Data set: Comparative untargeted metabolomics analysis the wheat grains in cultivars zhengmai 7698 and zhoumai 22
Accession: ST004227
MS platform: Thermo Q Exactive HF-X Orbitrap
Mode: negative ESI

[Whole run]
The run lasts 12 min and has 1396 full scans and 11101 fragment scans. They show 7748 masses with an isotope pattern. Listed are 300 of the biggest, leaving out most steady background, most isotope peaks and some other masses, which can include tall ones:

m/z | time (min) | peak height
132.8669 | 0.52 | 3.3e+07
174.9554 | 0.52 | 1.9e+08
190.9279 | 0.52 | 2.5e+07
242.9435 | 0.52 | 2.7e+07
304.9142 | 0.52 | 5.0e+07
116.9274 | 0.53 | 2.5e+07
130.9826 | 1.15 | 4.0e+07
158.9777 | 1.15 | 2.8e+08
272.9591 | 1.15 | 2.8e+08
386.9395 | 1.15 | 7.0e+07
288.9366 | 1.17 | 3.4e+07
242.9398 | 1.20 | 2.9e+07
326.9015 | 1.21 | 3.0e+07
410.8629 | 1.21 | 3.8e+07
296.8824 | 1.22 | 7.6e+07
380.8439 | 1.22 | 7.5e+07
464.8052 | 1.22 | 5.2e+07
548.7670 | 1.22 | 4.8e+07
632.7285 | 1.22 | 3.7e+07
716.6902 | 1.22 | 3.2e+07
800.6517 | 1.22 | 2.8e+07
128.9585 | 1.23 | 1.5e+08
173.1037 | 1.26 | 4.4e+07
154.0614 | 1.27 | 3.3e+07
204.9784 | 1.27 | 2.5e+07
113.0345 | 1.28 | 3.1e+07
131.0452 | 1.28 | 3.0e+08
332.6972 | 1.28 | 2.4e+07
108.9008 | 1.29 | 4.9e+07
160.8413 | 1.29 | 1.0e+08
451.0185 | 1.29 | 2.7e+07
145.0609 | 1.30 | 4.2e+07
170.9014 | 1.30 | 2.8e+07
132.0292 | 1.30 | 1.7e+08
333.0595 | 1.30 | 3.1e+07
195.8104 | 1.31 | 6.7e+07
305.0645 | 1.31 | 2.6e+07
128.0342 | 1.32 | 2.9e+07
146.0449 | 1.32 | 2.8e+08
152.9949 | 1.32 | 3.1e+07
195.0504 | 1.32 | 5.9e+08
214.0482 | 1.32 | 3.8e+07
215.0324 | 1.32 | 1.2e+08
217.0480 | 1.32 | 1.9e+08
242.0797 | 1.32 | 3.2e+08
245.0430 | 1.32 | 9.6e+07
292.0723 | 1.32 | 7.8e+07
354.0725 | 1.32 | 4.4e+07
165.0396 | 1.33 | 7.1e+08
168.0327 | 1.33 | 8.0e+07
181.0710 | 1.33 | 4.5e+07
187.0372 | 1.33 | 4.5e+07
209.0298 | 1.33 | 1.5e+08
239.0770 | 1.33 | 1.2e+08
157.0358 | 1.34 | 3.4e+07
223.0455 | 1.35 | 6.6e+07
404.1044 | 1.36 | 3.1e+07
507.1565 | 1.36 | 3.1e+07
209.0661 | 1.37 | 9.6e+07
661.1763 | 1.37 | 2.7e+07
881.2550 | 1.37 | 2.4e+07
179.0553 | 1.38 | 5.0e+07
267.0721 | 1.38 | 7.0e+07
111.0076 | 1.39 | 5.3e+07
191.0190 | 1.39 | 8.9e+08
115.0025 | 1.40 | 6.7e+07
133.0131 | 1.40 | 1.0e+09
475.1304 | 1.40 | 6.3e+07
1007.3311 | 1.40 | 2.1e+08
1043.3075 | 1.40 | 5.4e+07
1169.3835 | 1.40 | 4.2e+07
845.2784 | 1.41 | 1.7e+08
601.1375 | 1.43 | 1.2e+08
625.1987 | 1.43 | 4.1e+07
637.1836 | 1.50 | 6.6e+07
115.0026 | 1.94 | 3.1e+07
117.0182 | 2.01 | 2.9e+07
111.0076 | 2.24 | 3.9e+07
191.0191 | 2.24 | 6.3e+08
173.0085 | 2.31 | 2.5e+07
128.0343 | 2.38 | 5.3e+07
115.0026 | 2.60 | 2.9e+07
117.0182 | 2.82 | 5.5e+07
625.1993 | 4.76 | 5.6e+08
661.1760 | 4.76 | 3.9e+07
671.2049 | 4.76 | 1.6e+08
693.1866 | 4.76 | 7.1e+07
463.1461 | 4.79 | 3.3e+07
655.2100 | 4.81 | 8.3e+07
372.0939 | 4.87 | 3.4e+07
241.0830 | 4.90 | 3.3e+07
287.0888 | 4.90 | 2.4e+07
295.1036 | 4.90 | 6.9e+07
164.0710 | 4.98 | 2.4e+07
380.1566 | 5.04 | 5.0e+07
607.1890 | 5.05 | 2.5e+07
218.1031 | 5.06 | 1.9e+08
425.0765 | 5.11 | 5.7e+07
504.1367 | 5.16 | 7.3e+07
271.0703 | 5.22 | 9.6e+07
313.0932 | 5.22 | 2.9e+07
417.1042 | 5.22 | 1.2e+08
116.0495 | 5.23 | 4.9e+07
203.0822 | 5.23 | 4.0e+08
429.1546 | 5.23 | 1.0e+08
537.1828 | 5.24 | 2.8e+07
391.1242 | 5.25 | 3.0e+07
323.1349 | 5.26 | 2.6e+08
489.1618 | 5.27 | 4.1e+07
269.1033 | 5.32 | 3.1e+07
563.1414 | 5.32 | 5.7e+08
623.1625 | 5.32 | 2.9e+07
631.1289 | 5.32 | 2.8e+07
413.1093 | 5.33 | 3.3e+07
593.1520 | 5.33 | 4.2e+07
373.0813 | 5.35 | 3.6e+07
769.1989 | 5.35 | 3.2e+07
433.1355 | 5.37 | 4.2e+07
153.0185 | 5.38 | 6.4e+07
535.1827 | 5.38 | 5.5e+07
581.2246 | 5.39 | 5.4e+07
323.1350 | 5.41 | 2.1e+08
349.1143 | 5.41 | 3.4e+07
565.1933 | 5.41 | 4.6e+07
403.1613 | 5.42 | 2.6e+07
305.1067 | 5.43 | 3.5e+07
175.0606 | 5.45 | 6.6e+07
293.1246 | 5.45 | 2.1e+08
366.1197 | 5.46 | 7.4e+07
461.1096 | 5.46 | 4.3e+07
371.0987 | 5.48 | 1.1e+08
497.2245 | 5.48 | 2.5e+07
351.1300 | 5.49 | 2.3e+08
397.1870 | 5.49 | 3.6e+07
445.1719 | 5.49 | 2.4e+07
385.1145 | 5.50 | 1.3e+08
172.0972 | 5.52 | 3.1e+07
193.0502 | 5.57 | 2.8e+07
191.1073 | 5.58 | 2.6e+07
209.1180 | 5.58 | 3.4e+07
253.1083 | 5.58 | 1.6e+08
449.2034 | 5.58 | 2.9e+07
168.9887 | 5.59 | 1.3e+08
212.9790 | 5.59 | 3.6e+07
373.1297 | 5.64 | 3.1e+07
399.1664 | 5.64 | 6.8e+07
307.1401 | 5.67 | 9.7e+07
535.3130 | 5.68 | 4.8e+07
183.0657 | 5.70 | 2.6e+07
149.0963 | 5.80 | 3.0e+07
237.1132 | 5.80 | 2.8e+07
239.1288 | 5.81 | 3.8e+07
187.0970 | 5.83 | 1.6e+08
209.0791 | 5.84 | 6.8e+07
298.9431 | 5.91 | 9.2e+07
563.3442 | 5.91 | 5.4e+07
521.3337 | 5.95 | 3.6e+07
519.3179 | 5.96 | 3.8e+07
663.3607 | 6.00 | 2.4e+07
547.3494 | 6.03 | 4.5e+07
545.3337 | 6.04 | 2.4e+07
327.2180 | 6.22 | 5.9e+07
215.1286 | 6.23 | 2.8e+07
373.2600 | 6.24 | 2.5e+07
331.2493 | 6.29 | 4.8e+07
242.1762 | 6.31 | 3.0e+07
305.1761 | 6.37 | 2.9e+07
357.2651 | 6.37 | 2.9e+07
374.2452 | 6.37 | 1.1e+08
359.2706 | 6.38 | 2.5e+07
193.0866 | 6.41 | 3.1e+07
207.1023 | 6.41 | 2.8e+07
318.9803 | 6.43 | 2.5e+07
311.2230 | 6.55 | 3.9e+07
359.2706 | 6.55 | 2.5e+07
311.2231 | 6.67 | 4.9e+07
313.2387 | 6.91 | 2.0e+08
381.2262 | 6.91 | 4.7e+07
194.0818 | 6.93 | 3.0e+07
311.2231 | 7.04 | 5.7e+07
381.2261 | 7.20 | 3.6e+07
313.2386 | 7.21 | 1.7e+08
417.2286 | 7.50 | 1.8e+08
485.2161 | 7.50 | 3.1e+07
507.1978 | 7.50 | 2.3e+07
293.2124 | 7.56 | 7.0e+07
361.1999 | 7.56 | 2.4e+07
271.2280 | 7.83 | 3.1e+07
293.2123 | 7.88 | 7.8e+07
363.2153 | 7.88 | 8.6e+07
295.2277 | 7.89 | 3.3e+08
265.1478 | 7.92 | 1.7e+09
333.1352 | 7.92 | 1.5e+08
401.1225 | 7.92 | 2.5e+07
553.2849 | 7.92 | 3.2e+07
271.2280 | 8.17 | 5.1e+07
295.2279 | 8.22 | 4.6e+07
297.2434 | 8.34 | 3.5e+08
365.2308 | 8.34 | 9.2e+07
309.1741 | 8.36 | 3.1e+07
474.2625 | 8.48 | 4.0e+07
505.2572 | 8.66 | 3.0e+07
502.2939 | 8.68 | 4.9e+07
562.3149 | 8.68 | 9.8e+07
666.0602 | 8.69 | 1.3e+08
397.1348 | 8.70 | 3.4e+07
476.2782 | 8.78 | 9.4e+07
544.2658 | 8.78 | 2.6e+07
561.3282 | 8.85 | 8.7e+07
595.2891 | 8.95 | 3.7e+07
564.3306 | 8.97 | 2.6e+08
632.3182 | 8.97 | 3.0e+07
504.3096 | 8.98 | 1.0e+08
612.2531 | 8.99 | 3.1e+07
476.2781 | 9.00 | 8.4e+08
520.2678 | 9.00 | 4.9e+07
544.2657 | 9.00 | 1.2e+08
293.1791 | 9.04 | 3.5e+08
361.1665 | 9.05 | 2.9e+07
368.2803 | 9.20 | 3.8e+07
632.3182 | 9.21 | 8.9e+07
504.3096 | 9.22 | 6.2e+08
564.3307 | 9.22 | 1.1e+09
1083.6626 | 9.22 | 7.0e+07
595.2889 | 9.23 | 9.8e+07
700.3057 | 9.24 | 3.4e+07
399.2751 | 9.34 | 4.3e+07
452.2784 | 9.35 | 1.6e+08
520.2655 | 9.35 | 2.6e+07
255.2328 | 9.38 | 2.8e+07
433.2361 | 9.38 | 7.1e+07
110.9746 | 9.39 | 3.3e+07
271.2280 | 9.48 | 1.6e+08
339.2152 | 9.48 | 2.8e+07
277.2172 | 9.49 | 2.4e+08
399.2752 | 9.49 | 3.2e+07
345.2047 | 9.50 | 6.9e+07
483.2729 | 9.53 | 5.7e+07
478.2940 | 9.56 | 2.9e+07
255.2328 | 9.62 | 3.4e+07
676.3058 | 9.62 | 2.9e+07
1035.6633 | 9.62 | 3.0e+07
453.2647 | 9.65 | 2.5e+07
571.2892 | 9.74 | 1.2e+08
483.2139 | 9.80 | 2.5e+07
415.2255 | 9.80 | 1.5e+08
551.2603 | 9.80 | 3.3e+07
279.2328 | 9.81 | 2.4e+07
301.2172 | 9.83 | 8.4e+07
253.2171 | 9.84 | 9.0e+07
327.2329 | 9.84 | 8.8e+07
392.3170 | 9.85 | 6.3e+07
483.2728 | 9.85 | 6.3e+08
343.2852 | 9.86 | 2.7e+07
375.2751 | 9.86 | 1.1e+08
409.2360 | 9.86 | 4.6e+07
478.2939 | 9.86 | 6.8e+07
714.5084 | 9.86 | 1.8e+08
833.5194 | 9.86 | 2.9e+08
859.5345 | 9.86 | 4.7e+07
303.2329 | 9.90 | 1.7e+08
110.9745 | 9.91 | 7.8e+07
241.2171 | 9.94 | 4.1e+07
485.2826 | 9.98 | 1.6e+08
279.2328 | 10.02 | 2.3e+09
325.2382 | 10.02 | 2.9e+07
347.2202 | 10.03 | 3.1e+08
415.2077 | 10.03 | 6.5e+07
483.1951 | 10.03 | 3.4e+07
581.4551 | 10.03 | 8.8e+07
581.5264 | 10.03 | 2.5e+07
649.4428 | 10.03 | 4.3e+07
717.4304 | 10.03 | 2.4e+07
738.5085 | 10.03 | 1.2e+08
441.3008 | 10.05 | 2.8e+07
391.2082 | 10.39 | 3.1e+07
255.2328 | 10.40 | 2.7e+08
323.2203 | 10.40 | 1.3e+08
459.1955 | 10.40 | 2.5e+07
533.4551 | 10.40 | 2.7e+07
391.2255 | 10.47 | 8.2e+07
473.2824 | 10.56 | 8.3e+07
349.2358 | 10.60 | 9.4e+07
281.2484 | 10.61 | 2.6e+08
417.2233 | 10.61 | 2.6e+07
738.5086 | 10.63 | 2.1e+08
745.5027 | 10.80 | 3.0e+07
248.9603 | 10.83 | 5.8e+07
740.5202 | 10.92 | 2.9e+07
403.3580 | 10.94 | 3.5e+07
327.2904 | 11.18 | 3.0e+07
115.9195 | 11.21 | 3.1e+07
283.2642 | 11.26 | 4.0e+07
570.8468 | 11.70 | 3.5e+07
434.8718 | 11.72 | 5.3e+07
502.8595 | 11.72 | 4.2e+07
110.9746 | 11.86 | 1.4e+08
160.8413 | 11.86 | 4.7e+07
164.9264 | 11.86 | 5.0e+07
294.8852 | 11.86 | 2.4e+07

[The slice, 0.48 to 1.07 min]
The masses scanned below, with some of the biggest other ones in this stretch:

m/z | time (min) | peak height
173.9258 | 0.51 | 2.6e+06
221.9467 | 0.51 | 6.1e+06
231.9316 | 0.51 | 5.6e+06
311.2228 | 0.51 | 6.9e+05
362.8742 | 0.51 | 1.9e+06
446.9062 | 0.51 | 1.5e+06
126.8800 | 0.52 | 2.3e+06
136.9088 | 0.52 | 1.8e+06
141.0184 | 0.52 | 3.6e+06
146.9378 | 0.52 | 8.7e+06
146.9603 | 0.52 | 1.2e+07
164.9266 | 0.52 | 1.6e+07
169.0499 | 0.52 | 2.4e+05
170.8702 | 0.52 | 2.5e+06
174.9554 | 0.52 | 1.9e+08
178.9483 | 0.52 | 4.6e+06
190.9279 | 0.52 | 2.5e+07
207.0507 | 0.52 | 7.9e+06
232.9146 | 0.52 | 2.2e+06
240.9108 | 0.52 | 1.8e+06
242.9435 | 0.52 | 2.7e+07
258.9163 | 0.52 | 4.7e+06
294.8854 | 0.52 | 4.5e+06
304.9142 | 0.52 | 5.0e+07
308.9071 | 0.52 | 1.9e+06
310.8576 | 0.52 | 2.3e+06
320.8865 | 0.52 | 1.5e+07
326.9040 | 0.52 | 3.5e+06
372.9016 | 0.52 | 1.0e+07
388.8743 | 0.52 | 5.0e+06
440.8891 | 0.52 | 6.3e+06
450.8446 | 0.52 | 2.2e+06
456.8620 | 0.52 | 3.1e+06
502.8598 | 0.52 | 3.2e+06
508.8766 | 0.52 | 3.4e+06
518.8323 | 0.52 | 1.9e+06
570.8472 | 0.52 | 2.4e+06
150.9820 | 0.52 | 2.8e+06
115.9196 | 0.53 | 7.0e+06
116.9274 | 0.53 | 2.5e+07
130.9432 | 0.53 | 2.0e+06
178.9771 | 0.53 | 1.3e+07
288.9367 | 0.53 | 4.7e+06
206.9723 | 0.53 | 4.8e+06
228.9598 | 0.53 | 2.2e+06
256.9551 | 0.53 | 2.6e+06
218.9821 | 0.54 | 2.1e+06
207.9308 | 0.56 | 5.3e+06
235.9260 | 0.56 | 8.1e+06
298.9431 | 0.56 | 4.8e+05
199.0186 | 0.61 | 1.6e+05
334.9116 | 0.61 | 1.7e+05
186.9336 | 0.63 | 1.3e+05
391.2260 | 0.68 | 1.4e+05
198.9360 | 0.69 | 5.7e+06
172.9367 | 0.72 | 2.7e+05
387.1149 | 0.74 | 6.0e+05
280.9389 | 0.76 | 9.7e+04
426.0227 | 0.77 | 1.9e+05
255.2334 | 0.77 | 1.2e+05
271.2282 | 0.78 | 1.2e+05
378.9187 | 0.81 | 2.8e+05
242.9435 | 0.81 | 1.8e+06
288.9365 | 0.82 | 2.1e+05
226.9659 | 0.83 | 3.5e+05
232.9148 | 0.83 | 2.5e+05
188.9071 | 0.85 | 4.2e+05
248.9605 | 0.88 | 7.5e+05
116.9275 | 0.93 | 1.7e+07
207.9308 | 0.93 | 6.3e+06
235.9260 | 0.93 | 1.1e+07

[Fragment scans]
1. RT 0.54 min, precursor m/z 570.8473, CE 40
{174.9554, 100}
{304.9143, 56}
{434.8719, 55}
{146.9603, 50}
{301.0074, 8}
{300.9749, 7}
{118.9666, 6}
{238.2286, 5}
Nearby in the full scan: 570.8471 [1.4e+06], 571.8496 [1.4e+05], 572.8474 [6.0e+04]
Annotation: Likely inorganic or metal-containing ion.

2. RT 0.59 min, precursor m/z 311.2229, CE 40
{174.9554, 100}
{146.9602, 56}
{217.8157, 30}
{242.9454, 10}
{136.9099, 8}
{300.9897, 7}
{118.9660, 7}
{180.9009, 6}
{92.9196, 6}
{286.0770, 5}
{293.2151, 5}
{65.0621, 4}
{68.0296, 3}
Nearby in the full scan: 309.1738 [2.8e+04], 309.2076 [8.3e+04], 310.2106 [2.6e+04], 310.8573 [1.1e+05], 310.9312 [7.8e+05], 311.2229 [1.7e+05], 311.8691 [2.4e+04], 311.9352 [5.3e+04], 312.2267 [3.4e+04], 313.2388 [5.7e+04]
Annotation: Ion formula probably C18H31O4-. The call may need more than this one scan. Much of the strong signal is not assigned to this ion. The spectrum may be mixed.

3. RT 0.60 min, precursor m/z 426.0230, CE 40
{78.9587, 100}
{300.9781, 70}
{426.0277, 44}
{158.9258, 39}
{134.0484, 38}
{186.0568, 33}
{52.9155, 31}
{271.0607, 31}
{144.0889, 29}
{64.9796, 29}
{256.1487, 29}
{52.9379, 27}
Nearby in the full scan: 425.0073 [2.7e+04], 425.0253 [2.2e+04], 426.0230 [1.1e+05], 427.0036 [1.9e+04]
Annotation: [M-H]- of C10H15N5O10P2; a weak lead is Adenosine 5'-diphosphate, Nc1ncnc2c1ncn2C1OC(COP(=O)(O)OP(=O)(O)O)C(O)C1O or something close to it.

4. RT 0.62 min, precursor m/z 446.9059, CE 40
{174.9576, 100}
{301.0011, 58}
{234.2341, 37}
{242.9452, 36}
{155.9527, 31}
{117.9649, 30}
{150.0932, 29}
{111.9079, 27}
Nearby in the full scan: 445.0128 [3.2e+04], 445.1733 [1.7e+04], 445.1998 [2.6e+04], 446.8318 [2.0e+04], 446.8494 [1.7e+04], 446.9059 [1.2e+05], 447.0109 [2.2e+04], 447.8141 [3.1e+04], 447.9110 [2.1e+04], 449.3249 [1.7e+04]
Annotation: Likely inorganic or metal-containing ion.

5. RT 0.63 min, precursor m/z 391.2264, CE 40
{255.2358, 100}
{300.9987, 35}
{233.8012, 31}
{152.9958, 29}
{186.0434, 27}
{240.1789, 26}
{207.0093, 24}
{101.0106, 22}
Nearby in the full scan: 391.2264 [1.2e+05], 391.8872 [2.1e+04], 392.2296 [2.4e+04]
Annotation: Ion formula probably C19H36O6P-. Much of the strong signal is not assigned to this ion.

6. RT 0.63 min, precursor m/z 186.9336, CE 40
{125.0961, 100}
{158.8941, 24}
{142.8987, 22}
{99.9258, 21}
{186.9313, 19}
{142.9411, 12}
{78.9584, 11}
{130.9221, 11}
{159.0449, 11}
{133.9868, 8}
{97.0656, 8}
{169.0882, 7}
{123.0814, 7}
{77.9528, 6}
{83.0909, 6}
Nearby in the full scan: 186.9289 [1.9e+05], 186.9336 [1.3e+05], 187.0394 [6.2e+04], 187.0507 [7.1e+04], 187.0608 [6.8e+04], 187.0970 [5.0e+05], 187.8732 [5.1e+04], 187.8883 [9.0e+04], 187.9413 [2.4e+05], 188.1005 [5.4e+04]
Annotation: Likely inorganic or metal-containing ion. The spectrum may be mixed.

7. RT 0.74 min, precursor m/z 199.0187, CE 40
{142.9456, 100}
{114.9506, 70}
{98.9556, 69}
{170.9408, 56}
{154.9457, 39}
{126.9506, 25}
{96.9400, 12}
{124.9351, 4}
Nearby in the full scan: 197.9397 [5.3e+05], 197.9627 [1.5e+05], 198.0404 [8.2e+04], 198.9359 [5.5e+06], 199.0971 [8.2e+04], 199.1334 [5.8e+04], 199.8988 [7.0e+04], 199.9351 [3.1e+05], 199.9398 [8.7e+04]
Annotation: Likely inorganic or metal-containing ion. The spectrum may be mixed.

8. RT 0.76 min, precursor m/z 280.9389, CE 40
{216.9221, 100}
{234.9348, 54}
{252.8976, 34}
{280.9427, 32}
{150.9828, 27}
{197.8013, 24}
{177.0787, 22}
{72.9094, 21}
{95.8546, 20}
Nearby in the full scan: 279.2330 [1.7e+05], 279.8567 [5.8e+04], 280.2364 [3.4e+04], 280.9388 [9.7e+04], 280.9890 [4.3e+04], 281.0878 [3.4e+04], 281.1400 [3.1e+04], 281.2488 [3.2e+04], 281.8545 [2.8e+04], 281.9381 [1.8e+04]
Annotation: Likely inorganic or metal-containing ion. The spectrum may be mixed.

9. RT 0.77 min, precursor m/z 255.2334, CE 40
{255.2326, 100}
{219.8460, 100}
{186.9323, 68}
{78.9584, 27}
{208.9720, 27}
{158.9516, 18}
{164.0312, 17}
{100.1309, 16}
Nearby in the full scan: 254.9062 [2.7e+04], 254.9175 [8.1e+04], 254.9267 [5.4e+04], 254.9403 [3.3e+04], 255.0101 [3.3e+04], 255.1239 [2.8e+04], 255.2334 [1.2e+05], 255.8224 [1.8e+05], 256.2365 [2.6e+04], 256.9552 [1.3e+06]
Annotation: Ion formula probably C16H31O2-. Much of the strong signal is not assigned to this ion. The spectrum may be mixed.

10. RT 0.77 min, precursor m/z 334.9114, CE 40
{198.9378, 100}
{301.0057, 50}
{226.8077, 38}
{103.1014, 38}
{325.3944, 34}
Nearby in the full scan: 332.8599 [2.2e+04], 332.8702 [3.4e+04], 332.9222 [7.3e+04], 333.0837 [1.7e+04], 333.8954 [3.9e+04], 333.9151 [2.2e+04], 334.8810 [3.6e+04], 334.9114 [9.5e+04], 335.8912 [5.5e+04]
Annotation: Likely inorganic or metal-containing ion. This scan alone may not settle the call.

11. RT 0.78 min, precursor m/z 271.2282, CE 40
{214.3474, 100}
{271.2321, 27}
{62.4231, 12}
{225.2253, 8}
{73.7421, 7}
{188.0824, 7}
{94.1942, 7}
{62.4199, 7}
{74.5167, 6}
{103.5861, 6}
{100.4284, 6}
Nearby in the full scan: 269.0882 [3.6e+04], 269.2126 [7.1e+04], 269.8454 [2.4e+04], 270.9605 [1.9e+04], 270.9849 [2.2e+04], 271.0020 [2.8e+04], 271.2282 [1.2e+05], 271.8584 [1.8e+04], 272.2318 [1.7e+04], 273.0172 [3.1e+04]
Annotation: Ion formula probably C16H31O3-. This scan alone may not settle the call. Much of the strong signal is not assigned to this ion.

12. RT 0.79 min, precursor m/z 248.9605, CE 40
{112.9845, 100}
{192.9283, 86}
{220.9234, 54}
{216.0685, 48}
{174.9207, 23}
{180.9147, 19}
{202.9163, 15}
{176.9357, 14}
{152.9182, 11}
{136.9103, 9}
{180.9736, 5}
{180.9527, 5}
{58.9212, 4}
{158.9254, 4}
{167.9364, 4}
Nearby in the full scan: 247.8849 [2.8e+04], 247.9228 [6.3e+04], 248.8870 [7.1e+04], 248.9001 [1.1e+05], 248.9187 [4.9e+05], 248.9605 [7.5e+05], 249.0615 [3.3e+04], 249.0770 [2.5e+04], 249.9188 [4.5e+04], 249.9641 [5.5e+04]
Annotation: Likely inorganic or metal-containing ion. The spectrum may be mixed.

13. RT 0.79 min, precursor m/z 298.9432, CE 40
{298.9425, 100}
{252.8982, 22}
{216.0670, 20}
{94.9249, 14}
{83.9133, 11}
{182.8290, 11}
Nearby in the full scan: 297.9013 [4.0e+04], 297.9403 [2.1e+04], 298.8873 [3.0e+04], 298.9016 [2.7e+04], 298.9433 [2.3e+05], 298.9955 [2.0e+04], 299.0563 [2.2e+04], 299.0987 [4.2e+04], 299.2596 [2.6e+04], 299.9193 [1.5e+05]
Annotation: Likely inorganic or metal-containing ion.

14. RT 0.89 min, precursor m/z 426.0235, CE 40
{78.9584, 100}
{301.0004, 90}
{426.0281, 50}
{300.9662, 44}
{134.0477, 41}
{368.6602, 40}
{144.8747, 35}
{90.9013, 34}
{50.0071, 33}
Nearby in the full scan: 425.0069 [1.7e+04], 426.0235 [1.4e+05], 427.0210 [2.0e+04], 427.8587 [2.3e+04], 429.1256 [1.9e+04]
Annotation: [M-H]- of C10H15N5O10P2; a weak lead is Adenosine 5'-diphosphate, Nc1ncnc2c1ncn2C1OC(COP(=O)(O)OP(=O)(O)O)C(O)C1O or something close to it.
Possible structures for C10H15N5O10P2 [M-H]- (probability): Adenosine 5'-diphosphate, Nc1ncnc2c1ncn2C1OC(COP(=O)(O)OP(=O)(O)O)C(O)C1O, p=0.29 | Adenosine 3',5'-diphosphate, Nc1ncnc2c1ncn2C1OC(COP(=O)(O)O)C(OP(=O)(O)O)C1O, p=0.03 | not listed, p=0.68

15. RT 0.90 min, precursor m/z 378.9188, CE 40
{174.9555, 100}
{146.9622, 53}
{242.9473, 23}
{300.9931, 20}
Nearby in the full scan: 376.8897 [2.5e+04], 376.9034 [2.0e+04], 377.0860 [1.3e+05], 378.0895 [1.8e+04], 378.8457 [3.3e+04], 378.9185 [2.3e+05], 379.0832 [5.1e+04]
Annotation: Likely inorganic or metal-containing ion.

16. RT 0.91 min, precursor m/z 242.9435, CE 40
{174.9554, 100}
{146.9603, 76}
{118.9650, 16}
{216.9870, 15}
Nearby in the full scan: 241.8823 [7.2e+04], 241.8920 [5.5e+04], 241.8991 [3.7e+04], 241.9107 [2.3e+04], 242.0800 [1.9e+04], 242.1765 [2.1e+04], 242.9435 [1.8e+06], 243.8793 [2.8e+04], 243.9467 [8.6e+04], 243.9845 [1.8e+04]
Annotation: Likely inorganic or metal-containing ion. This scan alone may not settle the call.

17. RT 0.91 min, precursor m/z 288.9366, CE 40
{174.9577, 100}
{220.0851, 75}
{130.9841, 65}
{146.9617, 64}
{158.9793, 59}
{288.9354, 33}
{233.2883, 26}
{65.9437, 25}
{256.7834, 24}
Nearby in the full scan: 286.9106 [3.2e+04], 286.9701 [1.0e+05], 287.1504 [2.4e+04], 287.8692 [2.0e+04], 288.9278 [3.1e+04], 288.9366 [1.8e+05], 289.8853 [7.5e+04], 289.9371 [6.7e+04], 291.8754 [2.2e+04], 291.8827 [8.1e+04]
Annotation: Likely inorganic or metal-containing ion.

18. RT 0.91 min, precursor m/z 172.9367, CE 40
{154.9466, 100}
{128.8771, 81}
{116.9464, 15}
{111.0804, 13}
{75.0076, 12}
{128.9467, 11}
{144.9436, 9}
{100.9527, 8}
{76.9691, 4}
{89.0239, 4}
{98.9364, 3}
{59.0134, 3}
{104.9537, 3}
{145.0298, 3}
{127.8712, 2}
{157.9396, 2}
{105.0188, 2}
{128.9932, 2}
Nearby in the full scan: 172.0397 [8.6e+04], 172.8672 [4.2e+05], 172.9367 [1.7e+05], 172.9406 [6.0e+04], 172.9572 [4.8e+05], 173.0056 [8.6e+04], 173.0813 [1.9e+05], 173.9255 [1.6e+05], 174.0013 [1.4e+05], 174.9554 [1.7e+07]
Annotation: Likely inorganic or metal-containing ion. The spectrum may be mixed.

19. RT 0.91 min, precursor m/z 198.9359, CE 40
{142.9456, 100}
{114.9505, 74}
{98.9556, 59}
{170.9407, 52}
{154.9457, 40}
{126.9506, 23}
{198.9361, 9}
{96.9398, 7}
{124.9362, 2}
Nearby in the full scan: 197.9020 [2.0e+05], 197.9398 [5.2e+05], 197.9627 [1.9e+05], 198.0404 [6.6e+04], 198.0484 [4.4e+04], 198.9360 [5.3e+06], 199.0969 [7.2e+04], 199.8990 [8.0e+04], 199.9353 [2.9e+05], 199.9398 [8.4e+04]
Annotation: Likely inorganic or metal-containing ion.

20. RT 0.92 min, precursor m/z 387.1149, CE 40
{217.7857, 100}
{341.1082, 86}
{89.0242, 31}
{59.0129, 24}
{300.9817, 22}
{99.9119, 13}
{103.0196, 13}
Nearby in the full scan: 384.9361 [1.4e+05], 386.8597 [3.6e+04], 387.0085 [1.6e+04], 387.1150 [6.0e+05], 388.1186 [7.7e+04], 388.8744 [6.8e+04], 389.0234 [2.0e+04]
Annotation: Mass differences fit CH2O2 to 341.1082. Fragments: 89.0242 C3H5O3-, 59.0129 C2H3O2-. The ion is C13H23O13-.

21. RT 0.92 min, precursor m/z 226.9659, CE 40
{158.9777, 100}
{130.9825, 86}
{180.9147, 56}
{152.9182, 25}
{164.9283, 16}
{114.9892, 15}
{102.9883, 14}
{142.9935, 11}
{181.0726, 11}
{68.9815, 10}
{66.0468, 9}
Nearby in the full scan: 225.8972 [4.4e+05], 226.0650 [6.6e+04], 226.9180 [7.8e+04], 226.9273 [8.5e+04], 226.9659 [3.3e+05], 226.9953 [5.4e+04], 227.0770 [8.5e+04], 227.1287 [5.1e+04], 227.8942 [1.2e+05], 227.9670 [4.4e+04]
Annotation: Likely inorganic or metal-containing ion. The spectrum may be mixed.

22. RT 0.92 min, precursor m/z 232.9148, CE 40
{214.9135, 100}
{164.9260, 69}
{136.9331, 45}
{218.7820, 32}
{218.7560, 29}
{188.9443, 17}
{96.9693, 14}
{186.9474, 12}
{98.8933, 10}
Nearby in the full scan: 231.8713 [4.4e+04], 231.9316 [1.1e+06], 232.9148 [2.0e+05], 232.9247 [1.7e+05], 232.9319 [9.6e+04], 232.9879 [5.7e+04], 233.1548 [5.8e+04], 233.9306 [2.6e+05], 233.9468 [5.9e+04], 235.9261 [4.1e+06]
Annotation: Likely inorganic or metal-containing ion. The spectrum may be mixed.

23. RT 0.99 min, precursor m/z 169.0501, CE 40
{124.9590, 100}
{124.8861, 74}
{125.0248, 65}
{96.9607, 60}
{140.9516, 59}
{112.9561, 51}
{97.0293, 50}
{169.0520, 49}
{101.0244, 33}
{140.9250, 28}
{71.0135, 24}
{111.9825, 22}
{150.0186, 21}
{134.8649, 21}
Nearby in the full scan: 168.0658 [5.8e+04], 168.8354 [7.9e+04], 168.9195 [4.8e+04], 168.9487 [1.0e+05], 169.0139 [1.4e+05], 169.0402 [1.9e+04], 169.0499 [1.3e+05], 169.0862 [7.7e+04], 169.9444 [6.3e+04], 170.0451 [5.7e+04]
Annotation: Formula: undetermined. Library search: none. The spectrum may be mixed.

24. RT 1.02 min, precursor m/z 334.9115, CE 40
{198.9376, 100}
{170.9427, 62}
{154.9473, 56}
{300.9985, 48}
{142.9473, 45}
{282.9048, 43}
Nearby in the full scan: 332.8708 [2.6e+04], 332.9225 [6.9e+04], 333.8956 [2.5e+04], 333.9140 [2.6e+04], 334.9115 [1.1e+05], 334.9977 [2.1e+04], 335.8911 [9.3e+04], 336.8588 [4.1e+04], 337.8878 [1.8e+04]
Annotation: Likely inorganic or metal-containing ion.

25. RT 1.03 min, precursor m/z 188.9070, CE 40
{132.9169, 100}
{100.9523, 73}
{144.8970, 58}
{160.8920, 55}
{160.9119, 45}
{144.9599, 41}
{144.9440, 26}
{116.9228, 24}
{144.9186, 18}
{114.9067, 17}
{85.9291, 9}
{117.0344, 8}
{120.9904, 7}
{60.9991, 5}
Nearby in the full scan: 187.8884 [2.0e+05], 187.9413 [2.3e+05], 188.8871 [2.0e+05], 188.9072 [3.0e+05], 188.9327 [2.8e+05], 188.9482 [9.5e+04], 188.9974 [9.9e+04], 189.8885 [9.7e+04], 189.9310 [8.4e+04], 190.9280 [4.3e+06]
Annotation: Likely inorganic or metal-containing ion. The spectrum may be mixed.

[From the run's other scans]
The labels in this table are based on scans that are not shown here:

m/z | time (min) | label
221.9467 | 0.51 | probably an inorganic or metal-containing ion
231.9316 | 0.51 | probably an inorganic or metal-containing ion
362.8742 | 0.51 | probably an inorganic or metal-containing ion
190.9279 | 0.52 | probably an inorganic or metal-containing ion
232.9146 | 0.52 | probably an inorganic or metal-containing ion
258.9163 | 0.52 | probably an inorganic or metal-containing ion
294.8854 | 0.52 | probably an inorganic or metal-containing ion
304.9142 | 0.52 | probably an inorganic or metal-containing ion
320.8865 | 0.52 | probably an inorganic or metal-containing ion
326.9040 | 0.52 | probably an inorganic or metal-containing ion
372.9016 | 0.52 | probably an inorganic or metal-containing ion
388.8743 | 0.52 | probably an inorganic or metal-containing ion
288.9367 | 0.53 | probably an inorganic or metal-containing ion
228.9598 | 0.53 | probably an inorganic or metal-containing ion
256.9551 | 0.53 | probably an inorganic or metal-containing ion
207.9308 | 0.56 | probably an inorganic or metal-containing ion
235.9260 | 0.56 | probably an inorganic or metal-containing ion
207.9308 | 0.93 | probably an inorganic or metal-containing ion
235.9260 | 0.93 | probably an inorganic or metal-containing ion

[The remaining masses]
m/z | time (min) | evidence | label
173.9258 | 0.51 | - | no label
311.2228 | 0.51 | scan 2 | tentatively C18H31O4- (the spectrum may be mixed)
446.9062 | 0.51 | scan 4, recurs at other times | probably an inorganic or metal-containing ion (perhaps background, or a peak's tail)
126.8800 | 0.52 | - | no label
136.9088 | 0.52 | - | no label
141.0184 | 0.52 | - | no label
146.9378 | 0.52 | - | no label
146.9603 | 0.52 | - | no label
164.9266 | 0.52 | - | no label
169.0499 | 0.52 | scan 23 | no label
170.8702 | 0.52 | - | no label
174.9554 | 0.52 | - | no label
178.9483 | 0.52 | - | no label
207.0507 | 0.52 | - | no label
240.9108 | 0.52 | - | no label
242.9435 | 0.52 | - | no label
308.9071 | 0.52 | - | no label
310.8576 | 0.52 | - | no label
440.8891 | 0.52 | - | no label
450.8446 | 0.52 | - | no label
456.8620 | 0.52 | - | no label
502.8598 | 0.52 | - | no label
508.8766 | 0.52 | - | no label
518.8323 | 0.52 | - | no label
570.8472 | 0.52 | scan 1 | probably an inorganic or metal-containing ion
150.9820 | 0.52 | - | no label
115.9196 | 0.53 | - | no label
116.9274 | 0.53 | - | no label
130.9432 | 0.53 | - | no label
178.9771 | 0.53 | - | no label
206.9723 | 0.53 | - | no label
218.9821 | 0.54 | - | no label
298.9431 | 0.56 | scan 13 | probably an inorganic or metal-containing ion
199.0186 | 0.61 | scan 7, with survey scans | probably an isotope peak of 197.0218
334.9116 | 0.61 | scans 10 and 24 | probably an inorganic or metal-containing ion
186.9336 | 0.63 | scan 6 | probably an inorganic or metal-containing ion
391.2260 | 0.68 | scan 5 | tentatively C19H36O6P- (the spectrum may be mixed)
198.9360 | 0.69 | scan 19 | probably an inorganic or metal-containing ion
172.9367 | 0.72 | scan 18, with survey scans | probably an isotope peak of 170.9405
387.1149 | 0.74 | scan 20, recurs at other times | probably C13H23O13- (perhaps background, or a peak's tail)
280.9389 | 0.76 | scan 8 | probably an inorganic or metal-containing ion
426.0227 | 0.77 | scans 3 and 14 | tentatively Adenosine 5'-diphosphate or an isomer, C10H15N5O10P2 [M-H]-
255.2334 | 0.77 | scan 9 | tentatively C16H31O2- (the spectrum may be mixed)
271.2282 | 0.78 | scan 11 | tentatively C16H31O3- (the spectrum may be mixed)
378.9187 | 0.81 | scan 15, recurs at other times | probably an inorganic or metal-containing ion (perhaps background, or a peak's tail)
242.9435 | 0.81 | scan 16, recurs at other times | probably an inorganic or metal-containing ion (perhaps background, or a peak's tail)
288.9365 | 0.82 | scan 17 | probably an inorganic or metal-containing ion
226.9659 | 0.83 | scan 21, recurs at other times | probably an inorganic or metal-containing ion (perhaps background, or a peak's tail)
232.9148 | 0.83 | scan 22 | probably an inorganic or metal-containing ion
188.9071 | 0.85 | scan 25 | probably an inorganic or metal-containing ion
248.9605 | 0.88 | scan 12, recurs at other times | probably an inorganic or metal-containing ion (perhaps background, or a peak's tail)
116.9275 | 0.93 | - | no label